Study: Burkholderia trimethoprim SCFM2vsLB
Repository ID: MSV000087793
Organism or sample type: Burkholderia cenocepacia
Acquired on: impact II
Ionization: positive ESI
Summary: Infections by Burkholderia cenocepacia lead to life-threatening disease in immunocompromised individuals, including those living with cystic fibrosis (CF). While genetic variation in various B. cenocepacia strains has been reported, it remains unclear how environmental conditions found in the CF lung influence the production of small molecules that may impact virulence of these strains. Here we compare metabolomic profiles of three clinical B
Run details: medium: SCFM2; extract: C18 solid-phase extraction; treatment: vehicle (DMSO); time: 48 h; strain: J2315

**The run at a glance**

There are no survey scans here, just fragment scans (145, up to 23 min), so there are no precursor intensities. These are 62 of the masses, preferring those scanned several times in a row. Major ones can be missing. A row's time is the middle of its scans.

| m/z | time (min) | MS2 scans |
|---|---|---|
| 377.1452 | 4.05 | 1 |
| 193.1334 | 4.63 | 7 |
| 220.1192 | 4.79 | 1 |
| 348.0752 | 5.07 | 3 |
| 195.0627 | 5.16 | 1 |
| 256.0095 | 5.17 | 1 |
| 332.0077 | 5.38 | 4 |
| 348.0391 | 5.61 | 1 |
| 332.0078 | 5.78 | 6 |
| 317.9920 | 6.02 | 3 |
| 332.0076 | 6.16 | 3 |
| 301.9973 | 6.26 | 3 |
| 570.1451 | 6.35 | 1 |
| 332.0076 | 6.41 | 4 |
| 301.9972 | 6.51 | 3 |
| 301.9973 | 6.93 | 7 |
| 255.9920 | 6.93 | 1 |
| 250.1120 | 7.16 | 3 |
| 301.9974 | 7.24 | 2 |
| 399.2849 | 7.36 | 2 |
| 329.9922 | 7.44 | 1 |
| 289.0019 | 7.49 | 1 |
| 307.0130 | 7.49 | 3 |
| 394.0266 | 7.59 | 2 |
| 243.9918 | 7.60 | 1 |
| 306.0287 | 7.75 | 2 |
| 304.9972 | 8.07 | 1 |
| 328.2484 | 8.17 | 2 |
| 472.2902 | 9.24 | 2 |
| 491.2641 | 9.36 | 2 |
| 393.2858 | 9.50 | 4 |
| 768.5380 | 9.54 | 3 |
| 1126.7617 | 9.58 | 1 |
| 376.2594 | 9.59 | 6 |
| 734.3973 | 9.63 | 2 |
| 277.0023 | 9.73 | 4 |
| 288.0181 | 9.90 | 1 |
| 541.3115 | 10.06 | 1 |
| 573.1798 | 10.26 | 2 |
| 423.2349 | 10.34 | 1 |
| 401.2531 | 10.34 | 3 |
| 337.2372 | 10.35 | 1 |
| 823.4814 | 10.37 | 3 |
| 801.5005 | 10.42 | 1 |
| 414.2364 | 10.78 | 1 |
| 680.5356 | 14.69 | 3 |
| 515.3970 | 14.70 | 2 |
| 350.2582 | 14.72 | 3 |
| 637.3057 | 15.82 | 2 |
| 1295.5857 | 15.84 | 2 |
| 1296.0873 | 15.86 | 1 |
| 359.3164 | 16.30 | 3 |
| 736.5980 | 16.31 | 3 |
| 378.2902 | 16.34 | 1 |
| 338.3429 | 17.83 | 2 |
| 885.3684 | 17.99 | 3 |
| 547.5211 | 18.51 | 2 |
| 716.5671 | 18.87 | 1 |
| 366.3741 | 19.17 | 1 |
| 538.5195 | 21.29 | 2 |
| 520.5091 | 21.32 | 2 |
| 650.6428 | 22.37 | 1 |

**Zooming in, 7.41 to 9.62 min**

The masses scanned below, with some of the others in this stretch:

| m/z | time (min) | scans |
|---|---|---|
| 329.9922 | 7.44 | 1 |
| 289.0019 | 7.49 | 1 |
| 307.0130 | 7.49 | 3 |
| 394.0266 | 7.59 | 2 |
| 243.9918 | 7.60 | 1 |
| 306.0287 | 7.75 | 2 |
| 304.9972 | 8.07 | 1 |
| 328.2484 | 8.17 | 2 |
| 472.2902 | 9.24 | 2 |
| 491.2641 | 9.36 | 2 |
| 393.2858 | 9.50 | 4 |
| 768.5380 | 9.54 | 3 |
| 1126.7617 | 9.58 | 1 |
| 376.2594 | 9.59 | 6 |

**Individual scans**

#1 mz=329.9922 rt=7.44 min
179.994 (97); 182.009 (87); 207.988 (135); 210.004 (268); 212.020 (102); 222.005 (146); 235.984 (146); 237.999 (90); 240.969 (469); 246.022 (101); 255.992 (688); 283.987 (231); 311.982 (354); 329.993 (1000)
Best ion formula, uncertain: C12H12NO4S3+.
Annotated peaks:
- 329.993 = C12H12NO4S3+ (precursor)
- 311.982 = C12H10NO3S3+
- 283.987 = C11H10NO2S3+
- 255.992 = C10H10NOS3+
- 246.022 = C12H8NO3S+
- 237.999 = C10H8NO2S2+
- 212.020 = C9H10NOS2+
- 210.004 = C9H8NOS2+
- 207.988 = C9H6NOS2+
- 182.009 = C8H8NS2+
- 179.994 = C8H6NS2+

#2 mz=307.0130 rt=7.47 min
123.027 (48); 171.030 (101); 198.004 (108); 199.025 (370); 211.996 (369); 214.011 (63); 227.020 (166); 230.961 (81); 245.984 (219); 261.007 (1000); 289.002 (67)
C11H14O4S3, [M+H]+, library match (level 2). SMILES CSc1c(O)c(SC)c(SC)c(O)c1CC(=O)O.
Annotated peaks:
- 289.002 = C11H13O3S3+
- 261.007 = C10H13O2S3+
- 230.961 = C8H7O2S3+
- 227.020 = C10H11O2S2+
- 199.025 = C9H11OS2+
- 171.030 = C8H11S2+

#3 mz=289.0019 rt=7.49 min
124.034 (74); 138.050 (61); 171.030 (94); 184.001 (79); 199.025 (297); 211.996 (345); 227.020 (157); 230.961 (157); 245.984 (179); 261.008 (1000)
Elutes with scan 2, and together they fit one molecule, C11H14O4S3, as [M+H]+ there and [M+H-H2O]+ here. The ion is then C11H13O3S3+.
Annotated peaks:
- 261.008 = C10H13O2S3+
- 230.961 = C8H7O2S3+
- 227.020 = C10H11O2S2+
- 199.025 = C9H11OS2+
- 171.030 = C8H11S2+
Candidates for C11H14O4S3 [M+H-H2O]+, with the chance of each:
- CSc1c(O)c(SC)c(SC)c(O)c1CC(=O)O, p=0.11
- none of these, p=0.89

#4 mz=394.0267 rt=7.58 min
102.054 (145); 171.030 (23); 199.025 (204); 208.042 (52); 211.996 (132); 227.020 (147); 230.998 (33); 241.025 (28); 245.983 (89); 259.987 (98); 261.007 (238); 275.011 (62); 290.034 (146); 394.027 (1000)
Ranked ion formulas (unconfirmed): C13H16NO9S2+, score 0.61. If C13H16NO9S2+: peaks explained: 208.042 C10H10NO2S+, 102.054 C4H8NO2+.

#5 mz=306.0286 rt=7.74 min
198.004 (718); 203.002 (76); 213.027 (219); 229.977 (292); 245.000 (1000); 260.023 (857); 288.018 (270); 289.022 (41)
Neutral losses: H2O to 288.018, CH2O2 to 260.023. Ranked ion formulas (unconfirmed): C10H12NO8S+, score 0.57. Top candidate: [M+H]+ of C10H11NO8S. If C10H12NO8S+: peaks explained: 288.018 C10H10NO7S+, 260.023 C9H10NO6S+, 229.977 C7H4NO6S+, 203.002 C7H7O5S+.

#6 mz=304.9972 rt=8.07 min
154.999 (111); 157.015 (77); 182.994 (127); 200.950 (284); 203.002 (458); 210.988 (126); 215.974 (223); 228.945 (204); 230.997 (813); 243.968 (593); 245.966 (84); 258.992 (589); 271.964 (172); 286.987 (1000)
Best ion formula, uncertain: C11H13O4S3+.
Annotated peaks:
- 286.987 = C11H11O3S3+
- 258.992 = C10H11O2S3+
- 230.997 = C9H11OS3+
- 228.945 = C8H5O2S3+
- 210.988 = C9H7O2S2+
- 203.002 = C8H11S3+
- 200.950 = C7H5OS3+
- 182.994 = C8H7OS2+
- 157.015 = C7H9S2+
- 154.999 = C7H7S2+
Candidates for C11H12O4S3 [M+H]+, with the chance of each:
- CSC1=C(CC(=O)O)C(=O)C(SC)=C(SC)C1=O (in silico), p=0.12
- none of these, p=0.88

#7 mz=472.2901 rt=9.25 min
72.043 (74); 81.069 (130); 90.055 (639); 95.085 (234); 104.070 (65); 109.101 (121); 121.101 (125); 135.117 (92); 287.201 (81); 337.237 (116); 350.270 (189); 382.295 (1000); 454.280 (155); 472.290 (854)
Ion C24H42NO8+, likely [M+H]+ of C24H41NO8; structure open. Class: Carboxylic acids and derivatives.
Annotated peaks:
- 472.290 = C24H42NO8+ (precursor)
- 454.280 = C24H40NO7+
- 382.295 = C22H40NO4+
- 350.270 = C21H36NO3+
- 337.237 = C20H33O4+
- 135.117 = C10H15+
- 121.101 = C9H13+
- 109.101 = C8H13+
- 104.070 = C4H10NO2+
- 95.085 = C7H11+
- 90.055 = C3H8NO2+
- 81.069 = C6H9+
- 72.043 = C3H6NO+

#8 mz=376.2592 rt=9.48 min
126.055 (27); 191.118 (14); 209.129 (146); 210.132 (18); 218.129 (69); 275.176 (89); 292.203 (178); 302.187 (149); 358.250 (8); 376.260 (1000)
Tentatively CC(C)(C)C(=O)Nc1cc(NC(=O)C(C)(C)C)cc(NC(=O)C(C)(C)C)c1 (C21H33N3O3, [M+H]+). Class: Benzene and substituted derivatives.
Annotated peaks:
- 376.260 = C21H34N3O3+ (precursor)
- 358.250 = C21H32N3O2+
- 302.187 = C17H24N3O2+
- 275.176 = C16H23N2O2+
- 218.129 = C12H16N3O+
- 209.129 = C11H17N2O2+
- 191.118 = C11H15N2O+
- 126.055 = C6H8NO2+
Candidates for C21H33N3O3 [M+H]+, with the chance of each:
- CC(C)(C)C(=O)Nc1cc(NC(=O)C(C)(C)C)cc(NC(=O)C(C)(C)C)c1, p=0.69
- none of these, p=0.31

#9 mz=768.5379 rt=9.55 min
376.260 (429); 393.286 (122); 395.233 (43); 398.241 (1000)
Comes out with scan 8, and the two masses fit one molecule, C21H33N3O3, as [M+H]+ there and [2M+NH4]+ here. The ion is then C42H70N7O6+.

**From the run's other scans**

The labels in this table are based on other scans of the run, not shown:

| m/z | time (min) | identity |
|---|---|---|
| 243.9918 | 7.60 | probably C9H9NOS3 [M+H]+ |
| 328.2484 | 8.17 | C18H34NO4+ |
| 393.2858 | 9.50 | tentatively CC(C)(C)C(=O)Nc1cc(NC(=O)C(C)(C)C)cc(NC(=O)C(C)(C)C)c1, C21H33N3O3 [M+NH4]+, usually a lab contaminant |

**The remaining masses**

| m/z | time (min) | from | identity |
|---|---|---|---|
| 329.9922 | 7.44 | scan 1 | tentatively C12H12NO4S3+ |
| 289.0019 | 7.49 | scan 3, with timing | probably [M+H-H2O]+ of the molecule that gives 307.0130 (putatively CSc1c(O)c(SC)c(SC)c(O)c1CC(=O)O) |
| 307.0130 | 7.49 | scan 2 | putatively CSc1c(O)c(SC)c(SC)c(O)c1CC(=O)O, C11H14O4S3 [M+H]+ |
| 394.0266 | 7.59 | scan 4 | unlabelled |
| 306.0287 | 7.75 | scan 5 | unlabelled |
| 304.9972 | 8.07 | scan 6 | tentatively C11H13O4S3+ |
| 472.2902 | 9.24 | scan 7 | probably C24H41NO8 [M+H]+ |
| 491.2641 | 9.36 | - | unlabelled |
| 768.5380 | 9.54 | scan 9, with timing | probably [2M+NH4]+ of the molecule that gives 376.2594 (C21H33N3O3), usually a lab contaminant |
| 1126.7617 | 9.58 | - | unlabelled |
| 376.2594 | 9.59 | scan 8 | tentatively CC(C)(C)C(=O)Nc1cc(NC(=O)C(C)(C)C)cc(NC(=O)C(C)(C)C)c1, C21H33N3O3 [M+H]+, usually a lab contaminant |

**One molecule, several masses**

- At 7.49 min, 2 masses probably come from one molecule, putatively CSc1c(O)c(SC)c(SC)c(O)c1CC(=O)O (C11H14O4S3): 307.0130 [M+H]+ and 289.0019 [M+H-H2O]+.
- At 9.59 min, 2 masses probably come from one molecule, tentatively CC(C)(C)C(=O)Nc1cc(NC(=O)C(C)(C)C)cc(NC(=O)C(C)(C)C)c1 (C21H33N3O3), usually a lab contaminant: 376.2594 [M+H]+ and 768.5380 [2M+NH4]+.